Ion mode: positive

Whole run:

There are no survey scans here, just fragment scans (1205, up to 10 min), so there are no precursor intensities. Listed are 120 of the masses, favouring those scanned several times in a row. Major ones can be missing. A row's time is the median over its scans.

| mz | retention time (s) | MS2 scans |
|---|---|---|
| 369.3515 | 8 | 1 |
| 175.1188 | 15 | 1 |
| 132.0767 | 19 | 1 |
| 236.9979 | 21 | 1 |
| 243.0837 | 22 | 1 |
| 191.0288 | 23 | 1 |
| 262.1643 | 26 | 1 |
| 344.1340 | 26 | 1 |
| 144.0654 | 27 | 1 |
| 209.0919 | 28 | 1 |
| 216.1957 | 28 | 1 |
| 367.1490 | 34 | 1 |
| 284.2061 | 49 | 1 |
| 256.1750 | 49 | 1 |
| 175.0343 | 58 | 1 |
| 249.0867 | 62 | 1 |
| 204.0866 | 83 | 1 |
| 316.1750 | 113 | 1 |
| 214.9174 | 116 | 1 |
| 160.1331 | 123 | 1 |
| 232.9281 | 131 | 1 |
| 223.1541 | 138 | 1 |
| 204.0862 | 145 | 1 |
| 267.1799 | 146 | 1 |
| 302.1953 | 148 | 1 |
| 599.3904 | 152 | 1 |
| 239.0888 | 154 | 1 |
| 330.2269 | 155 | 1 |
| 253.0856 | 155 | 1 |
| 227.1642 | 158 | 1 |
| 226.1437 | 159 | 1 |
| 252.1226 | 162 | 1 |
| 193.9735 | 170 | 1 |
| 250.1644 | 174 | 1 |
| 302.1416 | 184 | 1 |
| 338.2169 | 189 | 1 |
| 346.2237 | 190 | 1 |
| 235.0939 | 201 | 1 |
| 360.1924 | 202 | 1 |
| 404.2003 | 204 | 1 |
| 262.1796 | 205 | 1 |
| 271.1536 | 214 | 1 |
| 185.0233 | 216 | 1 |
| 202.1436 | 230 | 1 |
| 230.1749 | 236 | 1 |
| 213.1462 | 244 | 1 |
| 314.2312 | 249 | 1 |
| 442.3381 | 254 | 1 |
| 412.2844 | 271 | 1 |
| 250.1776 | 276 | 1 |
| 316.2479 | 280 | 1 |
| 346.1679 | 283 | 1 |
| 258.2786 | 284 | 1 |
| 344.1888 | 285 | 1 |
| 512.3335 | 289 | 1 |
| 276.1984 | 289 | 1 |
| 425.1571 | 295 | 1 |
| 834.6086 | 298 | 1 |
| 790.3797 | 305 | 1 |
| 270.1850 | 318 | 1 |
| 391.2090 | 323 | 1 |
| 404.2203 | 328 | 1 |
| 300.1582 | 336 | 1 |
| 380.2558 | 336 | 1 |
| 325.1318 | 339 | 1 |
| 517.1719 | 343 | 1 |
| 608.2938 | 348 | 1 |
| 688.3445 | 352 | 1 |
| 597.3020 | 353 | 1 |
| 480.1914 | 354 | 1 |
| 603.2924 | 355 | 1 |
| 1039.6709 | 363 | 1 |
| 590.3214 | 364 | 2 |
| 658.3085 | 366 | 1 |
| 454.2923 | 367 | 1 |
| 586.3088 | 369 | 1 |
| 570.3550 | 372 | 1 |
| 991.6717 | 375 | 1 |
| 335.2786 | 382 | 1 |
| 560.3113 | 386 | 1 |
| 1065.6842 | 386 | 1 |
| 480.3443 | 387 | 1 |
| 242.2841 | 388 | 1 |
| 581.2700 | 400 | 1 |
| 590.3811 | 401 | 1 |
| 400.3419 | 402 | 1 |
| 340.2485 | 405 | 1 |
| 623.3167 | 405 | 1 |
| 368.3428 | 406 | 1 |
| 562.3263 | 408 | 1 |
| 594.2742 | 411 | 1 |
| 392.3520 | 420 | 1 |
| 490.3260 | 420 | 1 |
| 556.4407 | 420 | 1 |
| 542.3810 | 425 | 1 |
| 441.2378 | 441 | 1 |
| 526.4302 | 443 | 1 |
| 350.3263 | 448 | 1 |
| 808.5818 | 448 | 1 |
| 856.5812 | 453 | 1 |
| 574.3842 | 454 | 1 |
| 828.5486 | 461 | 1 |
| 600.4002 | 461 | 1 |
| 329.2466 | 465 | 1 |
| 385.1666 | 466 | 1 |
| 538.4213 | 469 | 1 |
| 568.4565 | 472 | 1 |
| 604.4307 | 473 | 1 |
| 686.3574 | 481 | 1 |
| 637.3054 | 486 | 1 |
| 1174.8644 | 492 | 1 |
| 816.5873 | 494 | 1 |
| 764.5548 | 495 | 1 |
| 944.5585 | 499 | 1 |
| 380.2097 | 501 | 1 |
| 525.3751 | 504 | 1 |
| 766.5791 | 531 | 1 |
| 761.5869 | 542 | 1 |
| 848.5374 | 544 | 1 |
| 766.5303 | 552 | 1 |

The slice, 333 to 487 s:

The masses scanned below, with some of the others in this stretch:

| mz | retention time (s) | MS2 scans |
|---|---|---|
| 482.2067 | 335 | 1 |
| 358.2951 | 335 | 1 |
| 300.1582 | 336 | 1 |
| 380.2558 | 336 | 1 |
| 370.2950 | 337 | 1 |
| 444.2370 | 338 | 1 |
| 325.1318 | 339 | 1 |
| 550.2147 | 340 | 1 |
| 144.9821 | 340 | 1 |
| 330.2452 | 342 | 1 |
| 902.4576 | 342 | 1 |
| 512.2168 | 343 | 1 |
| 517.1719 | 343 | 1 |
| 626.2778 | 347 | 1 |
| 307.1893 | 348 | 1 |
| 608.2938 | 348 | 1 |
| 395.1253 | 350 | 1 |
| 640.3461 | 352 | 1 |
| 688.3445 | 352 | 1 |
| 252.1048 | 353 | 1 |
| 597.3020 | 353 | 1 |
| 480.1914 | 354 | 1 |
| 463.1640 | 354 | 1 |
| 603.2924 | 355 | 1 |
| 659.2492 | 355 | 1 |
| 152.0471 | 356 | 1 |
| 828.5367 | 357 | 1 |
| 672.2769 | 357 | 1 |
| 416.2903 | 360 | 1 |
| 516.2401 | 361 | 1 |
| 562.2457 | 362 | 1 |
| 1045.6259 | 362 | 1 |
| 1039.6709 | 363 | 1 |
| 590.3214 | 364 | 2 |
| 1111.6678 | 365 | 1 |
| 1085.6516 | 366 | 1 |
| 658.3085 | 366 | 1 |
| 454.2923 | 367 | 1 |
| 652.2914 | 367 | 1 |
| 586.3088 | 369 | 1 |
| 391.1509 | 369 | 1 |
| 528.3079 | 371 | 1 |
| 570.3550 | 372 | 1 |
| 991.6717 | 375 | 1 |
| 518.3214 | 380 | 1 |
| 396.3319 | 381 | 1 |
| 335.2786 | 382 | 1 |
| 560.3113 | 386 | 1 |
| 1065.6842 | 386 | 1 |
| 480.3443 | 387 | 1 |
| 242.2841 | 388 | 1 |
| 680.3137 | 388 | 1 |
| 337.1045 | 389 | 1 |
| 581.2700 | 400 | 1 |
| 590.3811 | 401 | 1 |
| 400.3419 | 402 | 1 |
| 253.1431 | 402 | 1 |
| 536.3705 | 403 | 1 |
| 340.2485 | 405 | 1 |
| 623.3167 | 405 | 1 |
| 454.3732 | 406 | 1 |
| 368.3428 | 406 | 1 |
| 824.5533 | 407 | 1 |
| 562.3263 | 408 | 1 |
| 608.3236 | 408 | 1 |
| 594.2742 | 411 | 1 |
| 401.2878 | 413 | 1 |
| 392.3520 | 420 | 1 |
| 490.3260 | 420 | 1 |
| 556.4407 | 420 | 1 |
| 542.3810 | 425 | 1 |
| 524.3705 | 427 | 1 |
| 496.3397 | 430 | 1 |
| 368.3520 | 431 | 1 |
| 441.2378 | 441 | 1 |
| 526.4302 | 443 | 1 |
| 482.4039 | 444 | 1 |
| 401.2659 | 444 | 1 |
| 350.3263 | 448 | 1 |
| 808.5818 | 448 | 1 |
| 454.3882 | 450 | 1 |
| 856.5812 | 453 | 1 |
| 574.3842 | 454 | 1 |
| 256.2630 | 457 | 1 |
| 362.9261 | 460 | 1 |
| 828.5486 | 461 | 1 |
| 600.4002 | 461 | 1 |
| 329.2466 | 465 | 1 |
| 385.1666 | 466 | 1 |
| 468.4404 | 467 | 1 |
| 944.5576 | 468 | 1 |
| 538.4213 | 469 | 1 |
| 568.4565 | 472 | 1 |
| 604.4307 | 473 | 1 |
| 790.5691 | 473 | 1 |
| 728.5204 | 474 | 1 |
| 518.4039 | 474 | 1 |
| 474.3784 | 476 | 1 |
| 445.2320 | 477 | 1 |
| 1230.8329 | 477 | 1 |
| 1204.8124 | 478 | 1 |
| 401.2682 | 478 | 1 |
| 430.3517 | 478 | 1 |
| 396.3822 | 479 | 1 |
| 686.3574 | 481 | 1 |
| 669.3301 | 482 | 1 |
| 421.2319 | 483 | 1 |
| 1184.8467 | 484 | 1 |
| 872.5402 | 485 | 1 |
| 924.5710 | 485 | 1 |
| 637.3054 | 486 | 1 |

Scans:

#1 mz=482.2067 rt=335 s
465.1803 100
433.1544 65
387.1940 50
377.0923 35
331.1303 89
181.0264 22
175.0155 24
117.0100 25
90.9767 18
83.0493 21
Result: Best ion formula, uncertain: C20H38NO8P2+.
Assigned peaks:
  83.0493 C5H7O+
  175.0155 C6H8O4P+
  181.0264 C5H10O5P+
  433.1544 C19H31O7P2+
  465.1803 C20H35O8P2+ loss of NH3

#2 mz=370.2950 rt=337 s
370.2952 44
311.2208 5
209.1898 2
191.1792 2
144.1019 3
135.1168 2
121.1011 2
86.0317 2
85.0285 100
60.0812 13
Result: Ion C21H40NO4+, likely [M]+ of C21H40NO4; structure open. Class: Fatty Acyls.
Assigned peaks:
  60.0812 C3H10N+
  85.0285 C4H5O2+
  311.2208 C18H31O4+ loss of C3H9N
  370.2952 C21H40NO4+ (precursor)

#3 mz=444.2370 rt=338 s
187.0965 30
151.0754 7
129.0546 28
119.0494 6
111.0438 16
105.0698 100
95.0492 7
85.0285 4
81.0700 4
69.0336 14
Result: Best ion formula, uncertain: C25H34NO6+.
Assigned peaks:
  69.0336 C4H5O+
  95.0492 C6H7O+
  105.0698 C8H9+
  111.0438 C6H7O2+
  119.0494 C8H7O+
  129.0546 C6H9O3+
  151.0754 C9H11O2+
  187.0965 C9H15O4+

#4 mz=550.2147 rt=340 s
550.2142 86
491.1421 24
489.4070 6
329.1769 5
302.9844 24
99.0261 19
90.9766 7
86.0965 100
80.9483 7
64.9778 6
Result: Losses from the precursor: C3H9N to 491.1421. Fragments with one fitting formula: 86.0965 C5H12N+.

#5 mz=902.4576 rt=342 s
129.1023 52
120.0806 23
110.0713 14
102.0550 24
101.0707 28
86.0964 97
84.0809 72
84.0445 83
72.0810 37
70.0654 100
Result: Fragments with one fitting formula: 129.1023 C6H13N2O+, 120.0806 C8H10N+, 110.0713 C5H8N3+, 102.0550 C4H8NO2+, 101.0707 C4H9N2O+, 86.0964 C5H12N+, 84.0809 C5H10N+, 84.0445 C4H6NO+, 72.0810 C4H10N+, 70.0654 C4H8N+.

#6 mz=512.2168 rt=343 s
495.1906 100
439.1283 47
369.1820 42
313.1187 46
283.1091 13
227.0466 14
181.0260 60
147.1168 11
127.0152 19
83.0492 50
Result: Losses from the precursor: NH3 to 495.1906. Tentative formulas, best first: C21H40NO9P2+ 0.74; C26H34F3NO4P+ 0.13; C27H31FN3O6+ 0.09. Under C21H40NO9P2+: assigned product ions: 495.1906 C21H37O9P2+, 439.1283 C17H29O9P2+, 369.1820 C19H30O5P+, 313.1187 C15H22O5P+, 283.1091 C14H20O4P+, 227.0466 C10H12O4P+, 181.0260 C5H10O5P+, 147.1168 C11H15+, 127.0152 C2H8O4P+, 83.0492 C5H7O+.

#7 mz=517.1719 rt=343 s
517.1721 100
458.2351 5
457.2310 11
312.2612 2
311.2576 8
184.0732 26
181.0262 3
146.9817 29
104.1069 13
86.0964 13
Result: Fragments with one fitting formula: 104.1069 C5H14NO+, 86.0964 C5H12N+.

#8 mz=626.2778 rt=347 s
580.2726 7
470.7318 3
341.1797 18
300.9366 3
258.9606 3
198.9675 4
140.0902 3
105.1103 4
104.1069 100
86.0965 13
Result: Fragments with one fitting formula: 104.1069 C5H14NO+, 86.0965 C5H12N+.

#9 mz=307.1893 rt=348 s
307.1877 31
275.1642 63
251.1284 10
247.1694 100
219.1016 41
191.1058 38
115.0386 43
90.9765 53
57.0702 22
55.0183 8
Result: Best ion formula, uncertain: C18H27O4+. This scan alone may not settle the call.
Assigned peaks:
  55.0183 C3H3O+
  57.0702 C4H9+
  115.0386 C5H7O3+
  191.1058 C12H15O2+
  219.1016 C13H15O3+ loss of C5H12O
  247.1694 C16H23O2+ loss of C2H4O2
  251.1284 C14H19O4+ loss of C4H8
  275.1642 C17H23O3+ loss of CH4O
  307.1877 C18H27O4+ (precursor)

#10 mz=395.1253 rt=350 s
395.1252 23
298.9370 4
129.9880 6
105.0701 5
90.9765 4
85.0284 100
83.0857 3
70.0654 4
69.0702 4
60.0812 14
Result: Fragments with one fitting formula: 85.0284 C4H5O2+, 60.0812 C3H10N+.

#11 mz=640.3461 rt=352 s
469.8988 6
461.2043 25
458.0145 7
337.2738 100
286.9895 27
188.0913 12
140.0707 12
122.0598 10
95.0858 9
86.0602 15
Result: Ion C29H55NO12P+, likely [M+H]+ of C29H54NO12P; structure open. This scan alone may not settle the call.
Chance of each structure for C29H54NO12P [M+H]+:
  CCCCCC=CCC=CCCCCCCCC(=O)OCC(O)COP(=O)(O)OCCNCC1(O)OCC(O)C(O)C1O: 32%
  CCCCCC=CCC=CCCCCCCCC(=O)OC(CO)COP(=O)(O)OCCNCC1(O)OCC(O)C(O)C1O: 22%
  Hexosyl LPE 18:2, CCCCCC=CCC=CCCCCCCCC(=O)OC(CO)COP(=O)(O)OCCNC1OC(CO)C(O)C(O)C1O: 5%
  other: 41%
Assigned peaks:
  86.0602 C4H8NO+
  95.0858 C7H11+
  122.0598 C7H8NO+
  140.0707 C7H10NO2+
  188.0913 C8H14NO4+
  337.2738 C21H37O3+

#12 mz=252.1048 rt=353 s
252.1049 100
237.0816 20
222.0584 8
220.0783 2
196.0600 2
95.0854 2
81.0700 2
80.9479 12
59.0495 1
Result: Losses from the precursor: CH4O to 220.0783. Fragments with one fitting formula: 95.0854 C7H11+, 81.0700 C6H9+, 59.0495 C3H7O+.

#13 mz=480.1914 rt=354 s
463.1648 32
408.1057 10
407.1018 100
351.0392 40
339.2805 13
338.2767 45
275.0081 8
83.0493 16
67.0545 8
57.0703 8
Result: Best ion formula, uncertain: C20H36NO8P2+.
Chance of each structure for C20H32O8P2 [M+NH4]+:
  COP1(=O)OCC2(CO1)COP(=O)(Oc1ccc(C(C)(C)C)cc1C(C)(C)C)OC2 (in silico): 17%
  other: 83%
Assigned peaks:
  57.0703 C4H9+
  67.0545 C5H7+
  83.0493 C5H7O+
  275.0081 C6H13O8P2+
  351.0392 C12H17O8P2+
  407.1018 C16H25O8P2+ loss of C4H11N
  463.1648 C20H33O8P2+ loss of NH3

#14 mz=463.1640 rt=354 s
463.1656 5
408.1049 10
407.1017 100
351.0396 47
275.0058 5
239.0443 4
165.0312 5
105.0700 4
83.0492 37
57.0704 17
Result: Ion C20H33O8P2+, likely [M+H]+ of C20H32O8P2; structure open.
Chance of each structure for C20H32O8P2 [M+H]+:
  COP1(=O)OCC2(CO1)COP(=O)(Oc1ccc(C(C)(C)C)cc1C(C)(C)C)OC2 (in silico): 16%
  other: 84%
Assigned peaks:
  57.0704 C4H9+
  83.0492 C5H7O+
  105.0700 C8H9+
  165.0312 C5H10O4P+
  239.0443 C4H17O7P2+
  351.0396 C12H17O8P2+
  407.1017 C16H25O8P2+ loss of C4H8
  463.1656 C20H33O8P2+ (precursor)

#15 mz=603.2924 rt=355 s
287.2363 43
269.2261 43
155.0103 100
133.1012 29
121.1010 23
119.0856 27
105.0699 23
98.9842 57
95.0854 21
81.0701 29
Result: Best ion formula, uncertain: C29H48O11P+.
Assigned peaks:
  81.0701 C6H9+
  95.0854 C7H11+
  98.9842 H4O4P+
  105.0699 C8H9+
  119.0856 C9H11+
  121.1010 C9H13+
  133.1012 C10H13+
  155.0103 C3H8O5P+
  269.2261 C20H29+
  287.2363 C20H31O+

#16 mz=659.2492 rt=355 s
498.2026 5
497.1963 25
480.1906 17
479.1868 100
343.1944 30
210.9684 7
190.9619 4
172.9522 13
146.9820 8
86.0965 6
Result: Losses from the precursor: C6H10O5 to 497.1963, C6H12O6 to 479.1868. Fragments with one fitting formula: 86.0965 C5H12N+.

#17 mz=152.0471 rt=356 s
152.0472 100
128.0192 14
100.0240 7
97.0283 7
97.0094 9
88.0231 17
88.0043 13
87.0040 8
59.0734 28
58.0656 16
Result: The ion is C6H11KNO+. Another ion of the same compound would help confirm this.

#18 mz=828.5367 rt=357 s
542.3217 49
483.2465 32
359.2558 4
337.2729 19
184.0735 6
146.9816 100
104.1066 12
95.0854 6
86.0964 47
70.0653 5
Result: Fragments with one fitting formula: 104.1066 C5H14NO+, 95.0854 C7H11+, 86.0964 C5H12N+.

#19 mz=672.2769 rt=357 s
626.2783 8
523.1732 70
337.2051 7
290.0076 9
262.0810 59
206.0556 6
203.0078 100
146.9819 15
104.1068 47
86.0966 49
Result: Fragments with one fitting formula: 104.1068 C5H14NO+, 86.0966 C5H12N+.

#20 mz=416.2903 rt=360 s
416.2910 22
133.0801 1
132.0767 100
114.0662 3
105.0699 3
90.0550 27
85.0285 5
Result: Tentative formulas, best first: C24H38N3O3+ 0.87. Top candidate: [M+H]+ of C24H37N3O3. Under C24H38N3O3+: fragments: 132.0767 C4H10N3O2+, 90.0550 C3H8NO2+, 85.0285 C4H5O2+.

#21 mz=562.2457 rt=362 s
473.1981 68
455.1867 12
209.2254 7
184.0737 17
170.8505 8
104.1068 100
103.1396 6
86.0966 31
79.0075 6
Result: Fragments with one fitting formula: 104.1068 C5H14NO+, 86.0966 C5H12N+.

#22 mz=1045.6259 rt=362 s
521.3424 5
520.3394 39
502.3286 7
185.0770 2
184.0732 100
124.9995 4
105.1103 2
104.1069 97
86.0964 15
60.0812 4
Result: Fragments with one fitting formula: 104.1069 C5H14NO+, 86.0964 C5H12N+.

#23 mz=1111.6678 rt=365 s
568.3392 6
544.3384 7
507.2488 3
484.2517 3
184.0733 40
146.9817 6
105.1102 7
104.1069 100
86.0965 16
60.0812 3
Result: Tentatively the lipid LPC 21:5 (C29H50NO7P, [2M+H]+). Another ion of the same compound would help confirm this.
Assigned peaks:
  86.0965 C5H12N+
  104.1069 C5H14NO+
  184.0733 C5H15NO4P+

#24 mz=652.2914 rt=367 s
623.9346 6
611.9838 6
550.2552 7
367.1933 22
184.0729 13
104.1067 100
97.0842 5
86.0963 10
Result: Fragments with one fitting formula: 104.1067 C5H14NO+, 86.0963 C5H12N+. Tentative formulas, best first: C39H42NO8+ 0.10.

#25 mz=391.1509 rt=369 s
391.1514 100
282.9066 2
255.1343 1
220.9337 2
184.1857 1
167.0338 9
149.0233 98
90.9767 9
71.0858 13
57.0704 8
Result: Best ion formula, uncertain: C22H24NaO5+. Another ion of the same compound would help confirm this.
Assigned peaks:
  57.0704 C4H9+
  71.0858 C5H11+
  149.0233 C8H5O3+
  167.0338 C8H7O4+
  391.1514 C22H24NaO5+ (precursor)

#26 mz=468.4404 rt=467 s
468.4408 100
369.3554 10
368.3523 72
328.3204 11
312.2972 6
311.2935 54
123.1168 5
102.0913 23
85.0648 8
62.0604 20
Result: Likely CCCCCCCCCCCCCCCCCC(=O)OCCN1C(C)(C)CC(O)CC1(C)C or a close isomer (C29H57NO3, [M+H]+). Class: Fatty Acyls.
Assigned peaks:
  62.0604 C2H8NO+
  85.0648 C5H9O+
  102.0913 C5H12NO+
  123.1168 C9H15+
  311.2935 C20H39O2+
  328.3204 C20H42NO2+
  368.3523 C23H46NO2+
  468.4408 C29H58NO3+ (precursor)

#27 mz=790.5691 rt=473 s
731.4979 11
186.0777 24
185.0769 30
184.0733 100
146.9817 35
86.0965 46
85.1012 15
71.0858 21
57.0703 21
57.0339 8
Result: Best ion formula, uncertain: C44H82NNaO7P+. Class: Glycerophospholipids.
Assigned peaks:
  57.0339 C3H5O+
  57.0703 C4H9+
  71.0858 C5H11+
  85.1012 C6H13+
  86.0965 C5H12N+
  146.9817 C2H5NaO4P+
  731.4979 C41H73NaO7P+ loss of C3H9N

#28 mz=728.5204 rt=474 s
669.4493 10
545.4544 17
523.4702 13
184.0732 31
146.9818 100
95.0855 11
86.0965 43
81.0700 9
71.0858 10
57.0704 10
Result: Ion C38H76NNaO8P+, likely [M+Na]+ of C38H76NO8P; structure open. Class: Glycerophospholipids.
Assigned peaks:
  57.0704 C4H9+
  71.0858 C5H11+
  81.0700 C6H9+
  86.0965 C5H12N+
  95.0855 C7H11+
  146.9818 C2H5NaO4P+

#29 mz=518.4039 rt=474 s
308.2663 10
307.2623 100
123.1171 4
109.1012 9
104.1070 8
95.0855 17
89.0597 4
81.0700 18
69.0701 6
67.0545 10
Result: Ion C28H56NO7+, likely [M+NH4]+ of C28H52O7; structure open. Some main peaks are unassigned, so the spectrum may be mixed.

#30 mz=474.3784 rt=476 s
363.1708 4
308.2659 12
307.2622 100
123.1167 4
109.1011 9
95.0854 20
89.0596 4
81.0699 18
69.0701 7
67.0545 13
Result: The ion is C26H52NO6+. Possibly formed in the source. Some main peaks are unassigned, so the spectrum may be mixed.

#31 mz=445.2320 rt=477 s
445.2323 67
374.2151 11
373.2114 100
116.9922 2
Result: Best ion formula, uncertain: C20H39NaO7P+. This scan alone may not settle the call.
Assigned peaks:
  373.2114 C17H35NaO5P+ loss of C3H4O2
  445.2323 C20H39NaO7P+ (precursor)

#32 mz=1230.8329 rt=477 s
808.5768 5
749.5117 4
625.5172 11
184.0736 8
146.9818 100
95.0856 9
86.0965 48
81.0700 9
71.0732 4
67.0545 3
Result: Fragments with one fitting formula: 95.0856 C7H11+, 86.0965 C5H12N+, 81.0700 C6H9+.

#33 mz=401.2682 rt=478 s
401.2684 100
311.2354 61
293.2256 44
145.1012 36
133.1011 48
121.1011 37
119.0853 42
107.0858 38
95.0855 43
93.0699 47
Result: The ion is C25H37O4+.
Assigned peaks:
  93.0699 C7H9+
  95.0855 C7H11+
  107.0858 C8H11+
  119.0853 C9H11+
  121.1011 C9H13+
  133.1011 C10H13+
  145.1012 C11H13+
  293.2256 C22H29+
  401.2684 C25H37O4+ (precursor)

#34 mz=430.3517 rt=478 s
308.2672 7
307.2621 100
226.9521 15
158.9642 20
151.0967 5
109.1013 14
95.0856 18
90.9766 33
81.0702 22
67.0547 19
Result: The ion is C24H48NO5+. This scan alone may not settle the call. Some main peaks are unassigned, so the spectrum may be mixed.

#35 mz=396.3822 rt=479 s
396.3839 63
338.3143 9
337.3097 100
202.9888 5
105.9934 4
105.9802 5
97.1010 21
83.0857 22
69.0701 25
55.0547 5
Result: Ion C25H50NO2+, likely [M]+ of C25H50NO2; structure open.
Assigned peaks:
  55.0547 C4H7+
  69.0701 C5H9+
  83.0857 C6H11+
  97.1010 C7H13+
  337.3097 C22H41O2+ loss of C3H9N
  396.3839 C25H50NO2+ (precursor)

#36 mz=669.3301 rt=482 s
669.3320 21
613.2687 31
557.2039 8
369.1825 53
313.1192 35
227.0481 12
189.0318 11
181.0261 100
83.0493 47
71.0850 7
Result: Ion C34H55O9P2+, likely [M+H]+ of C34H54O9P2; structure open.
Chance of each structure for C34H54O9P2 [M+H]+:
  COP(=O)(OCC1(CO)COP(=O)(Oc2ccc(C(C)(C)C)cc2C(C)(C)C)OC1)Oc1ccc(C(C)(C)C)cc1C(C)(C)C (in silico): 19%
  other: 81%
Assigned peaks:
  71.0850 C5H11+
  83.0493 C5H7O+
  181.0261 C5H10O5P+
  189.0318 C7H10O4P+
  313.1192 C15H22O5P+
  369.1825 C19H30O5P+
  613.2687 C30H47O9P2+ loss of C4H8
  669.3320 C34H55O9P2+ (precursor)

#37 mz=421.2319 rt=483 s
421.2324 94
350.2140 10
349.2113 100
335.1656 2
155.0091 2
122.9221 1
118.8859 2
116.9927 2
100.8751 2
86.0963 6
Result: Best ion formula, uncertain: C18H39NaO7P+. This scan alone may not settle the call.
Chance of each structure for C18H39O7P [M+Na]+:
  Tri(butoxyethyl)phosphate, CCCCOCCOP(=O)(OCCOCCCC)OCCOCCCC: 11%
  other: 89%
Assigned peaks:
  349.2113 C15H35NaO5P+ loss of C3H4O2
  421.2324 C18H39NaO7P+ (precursor)

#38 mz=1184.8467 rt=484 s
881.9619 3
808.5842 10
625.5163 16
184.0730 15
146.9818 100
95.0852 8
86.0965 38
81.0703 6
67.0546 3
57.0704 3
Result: Fragments with one fitting formula: 95.0852 C7H11+, 86.0965 C5H12N+, 81.0703 C6H9+.

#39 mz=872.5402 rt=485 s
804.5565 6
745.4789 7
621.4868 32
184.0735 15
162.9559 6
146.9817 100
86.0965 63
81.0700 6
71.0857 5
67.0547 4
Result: Best ion formula, uncertain: C47H80NNaO10P+. Another ion of the same compound would help confirm this.
Assigned peaks:
  67.0547 C5H7+
  71.0857 C5H11+
  81.0700 C6H9+
  86.0965 C5H12N+
  146.9817 C2H5NaO4P+

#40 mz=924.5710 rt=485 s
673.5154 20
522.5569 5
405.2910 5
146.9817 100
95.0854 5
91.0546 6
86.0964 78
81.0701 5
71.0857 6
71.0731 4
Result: Fragments with one fitting formula: 91.0546 C7H7+, 86.0964 C5H12N+, 71.0857 C5H11+.

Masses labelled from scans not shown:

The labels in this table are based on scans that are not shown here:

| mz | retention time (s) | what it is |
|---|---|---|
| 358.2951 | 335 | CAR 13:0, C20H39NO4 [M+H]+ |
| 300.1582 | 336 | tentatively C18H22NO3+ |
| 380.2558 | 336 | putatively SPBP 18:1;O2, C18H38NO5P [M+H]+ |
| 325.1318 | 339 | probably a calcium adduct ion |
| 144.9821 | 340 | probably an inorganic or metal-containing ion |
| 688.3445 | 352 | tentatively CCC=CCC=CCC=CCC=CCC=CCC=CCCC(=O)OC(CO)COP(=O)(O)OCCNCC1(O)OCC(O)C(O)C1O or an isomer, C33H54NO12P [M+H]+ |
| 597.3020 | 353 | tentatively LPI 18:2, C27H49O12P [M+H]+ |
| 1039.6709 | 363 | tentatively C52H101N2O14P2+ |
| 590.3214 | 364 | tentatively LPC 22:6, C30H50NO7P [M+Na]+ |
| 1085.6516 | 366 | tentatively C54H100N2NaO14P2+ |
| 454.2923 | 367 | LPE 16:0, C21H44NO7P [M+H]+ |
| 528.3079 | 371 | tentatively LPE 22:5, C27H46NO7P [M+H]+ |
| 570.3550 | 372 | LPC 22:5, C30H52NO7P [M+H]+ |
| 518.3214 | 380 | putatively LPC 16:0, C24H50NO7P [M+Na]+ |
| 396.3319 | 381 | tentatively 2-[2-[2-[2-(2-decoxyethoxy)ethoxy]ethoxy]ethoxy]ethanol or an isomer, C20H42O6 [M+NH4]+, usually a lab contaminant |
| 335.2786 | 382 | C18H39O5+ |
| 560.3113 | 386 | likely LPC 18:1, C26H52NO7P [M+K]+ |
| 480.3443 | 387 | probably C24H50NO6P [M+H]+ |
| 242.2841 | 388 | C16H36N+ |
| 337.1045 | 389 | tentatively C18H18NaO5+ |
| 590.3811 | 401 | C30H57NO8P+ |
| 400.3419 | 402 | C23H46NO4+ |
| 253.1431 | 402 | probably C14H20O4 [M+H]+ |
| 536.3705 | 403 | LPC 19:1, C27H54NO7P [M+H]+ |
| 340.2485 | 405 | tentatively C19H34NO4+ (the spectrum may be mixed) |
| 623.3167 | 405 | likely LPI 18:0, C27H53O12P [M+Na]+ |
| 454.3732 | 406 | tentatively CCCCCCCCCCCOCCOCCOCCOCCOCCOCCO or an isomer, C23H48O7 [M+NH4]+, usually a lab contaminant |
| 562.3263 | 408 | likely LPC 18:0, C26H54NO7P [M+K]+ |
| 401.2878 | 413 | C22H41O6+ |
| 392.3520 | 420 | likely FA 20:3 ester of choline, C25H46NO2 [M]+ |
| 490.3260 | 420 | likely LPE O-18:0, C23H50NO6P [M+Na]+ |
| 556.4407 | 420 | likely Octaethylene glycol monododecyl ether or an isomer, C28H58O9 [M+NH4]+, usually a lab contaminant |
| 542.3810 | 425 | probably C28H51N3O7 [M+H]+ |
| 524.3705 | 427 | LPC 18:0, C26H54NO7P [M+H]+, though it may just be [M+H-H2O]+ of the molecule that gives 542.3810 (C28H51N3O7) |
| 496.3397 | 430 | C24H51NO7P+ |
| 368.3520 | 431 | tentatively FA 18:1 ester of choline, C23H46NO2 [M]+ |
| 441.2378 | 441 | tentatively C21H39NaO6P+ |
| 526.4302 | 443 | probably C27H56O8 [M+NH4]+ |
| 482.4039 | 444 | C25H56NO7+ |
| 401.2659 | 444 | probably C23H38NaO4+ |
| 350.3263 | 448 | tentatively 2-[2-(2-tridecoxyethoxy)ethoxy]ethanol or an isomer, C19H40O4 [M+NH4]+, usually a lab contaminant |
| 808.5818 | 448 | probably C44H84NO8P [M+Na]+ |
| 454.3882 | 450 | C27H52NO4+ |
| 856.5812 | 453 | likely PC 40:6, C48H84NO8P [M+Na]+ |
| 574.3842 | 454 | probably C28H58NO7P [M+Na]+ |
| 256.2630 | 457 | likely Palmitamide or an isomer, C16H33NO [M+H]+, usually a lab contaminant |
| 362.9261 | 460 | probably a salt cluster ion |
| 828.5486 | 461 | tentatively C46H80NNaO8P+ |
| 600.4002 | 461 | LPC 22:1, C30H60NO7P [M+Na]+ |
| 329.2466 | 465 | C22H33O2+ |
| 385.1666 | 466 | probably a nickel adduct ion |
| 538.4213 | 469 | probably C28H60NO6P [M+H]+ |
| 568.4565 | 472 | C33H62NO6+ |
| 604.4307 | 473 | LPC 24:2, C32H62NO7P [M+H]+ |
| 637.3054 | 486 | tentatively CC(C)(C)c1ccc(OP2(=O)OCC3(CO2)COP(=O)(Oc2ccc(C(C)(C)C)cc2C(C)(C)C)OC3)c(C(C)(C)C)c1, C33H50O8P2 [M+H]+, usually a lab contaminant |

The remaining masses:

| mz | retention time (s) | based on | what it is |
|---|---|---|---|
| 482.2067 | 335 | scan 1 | tentatively C20H38NO8P2+ |
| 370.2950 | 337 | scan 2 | probably C21H40NO4 [M]+ |
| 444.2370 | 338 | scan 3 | tentatively C25H34NO6+ |
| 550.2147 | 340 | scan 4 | no label |
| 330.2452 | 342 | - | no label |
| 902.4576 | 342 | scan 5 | no label |
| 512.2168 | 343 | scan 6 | no label |
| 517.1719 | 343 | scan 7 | no label |
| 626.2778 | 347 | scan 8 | no label |
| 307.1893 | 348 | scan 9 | tentatively C18H27O4+ |
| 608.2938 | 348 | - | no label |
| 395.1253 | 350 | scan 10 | no label |
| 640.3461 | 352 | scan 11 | probably C29H54NO12P [M+H]+ |
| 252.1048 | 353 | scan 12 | no label |
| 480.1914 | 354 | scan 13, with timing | probably [M+NH4]+ of the molecule that gives 463.1640 (C20H32O8P2) |
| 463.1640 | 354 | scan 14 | probably C20H32O8P2 [M+H]+ |
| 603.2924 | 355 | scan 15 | tentatively C29H48O11P+ |
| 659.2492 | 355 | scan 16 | no label |
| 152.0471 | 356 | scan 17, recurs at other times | probably C6H11KNO+ (perhaps background, or a peak's tail) |
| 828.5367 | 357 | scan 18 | no label |
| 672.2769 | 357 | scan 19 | no label |
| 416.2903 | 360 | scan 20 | no label |
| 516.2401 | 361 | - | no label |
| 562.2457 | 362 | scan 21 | no label |
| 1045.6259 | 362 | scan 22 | no label |
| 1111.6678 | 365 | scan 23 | tentatively LPC 21:5, C29H50NO7P [2M+H]+ |
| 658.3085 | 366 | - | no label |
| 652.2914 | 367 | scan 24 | no label |
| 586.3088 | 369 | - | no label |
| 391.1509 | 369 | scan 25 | tentatively C22H24NaO5+ |
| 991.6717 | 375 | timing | probably [2M+H]+ of the molecule that gives 518.3214 (putatively LPC 16:0) |
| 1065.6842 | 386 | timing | probably [2M+Na]+ of the molecule that gives 560.3113 (likely LPC 18:1) |
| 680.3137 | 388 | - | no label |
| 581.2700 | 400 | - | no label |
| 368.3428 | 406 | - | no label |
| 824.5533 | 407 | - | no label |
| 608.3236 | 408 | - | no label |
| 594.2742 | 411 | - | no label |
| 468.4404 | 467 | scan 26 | likely CCCCCCCCCCCCCCCCCC(=O)OCCN1C(C)(C)CC(O)CC1(C)C or an isomer, C29H57NO3 [M+H]+, usually a lab contaminant |
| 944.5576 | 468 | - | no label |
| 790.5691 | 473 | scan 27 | tentatively C44H82NNaO7P+ |
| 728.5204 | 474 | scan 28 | probably C38H76NO8P [M+Na]+ |
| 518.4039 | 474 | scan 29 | probably C28H52O7 [M+NH4]+ (the spectrum may be mixed) |
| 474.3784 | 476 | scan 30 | probably C26H52NO6+ (the spectrum may be mixed) |
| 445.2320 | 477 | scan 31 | tentatively C20H39NaO7P+ |
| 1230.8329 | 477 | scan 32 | no label |
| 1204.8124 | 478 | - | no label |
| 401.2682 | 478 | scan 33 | C25H37O4+ |
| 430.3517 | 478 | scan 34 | probably C24H48NO5+ (the spectrum may be mixed) |
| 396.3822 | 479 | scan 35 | probably C25H50NO2 [M]+ |
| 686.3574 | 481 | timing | probably [M+NH4]+ of the molecule that gives 669.3301 (C34H54O9P2) |
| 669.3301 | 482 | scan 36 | probably C34H54O9P2 [M+H]+ |
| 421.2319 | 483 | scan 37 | tentatively C18H39NaO7P+ |
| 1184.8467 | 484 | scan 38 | no label |
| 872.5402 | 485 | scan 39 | tentatively C47H80NNaO10P+ |
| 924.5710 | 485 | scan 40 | no label |

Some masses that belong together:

- At 354 s, 2 masses probably come from one molecule, C20H32O8P2: 463.1640 [M+H]+ and 480.1914 [M+NH4]+.
- At 380 s, 2 masses probably come from one molecule, putatively LPC 16:0 (C24H50NO7P): 518.3214 [M+Na]+ and 991.6717 [2M+H]+.
- At 386 s, 2 masses probably come from one molecule, likely LPC 18:1 (C26H52NO7P): 560.3113 [M+K]+ and 1065.6842 [2M+Na]+.
- At 482 s, 2 masses probably come from one molecule, C34H54O9P2: 669.3301 [M+H]+ and 686.3574 [M+NH4]+.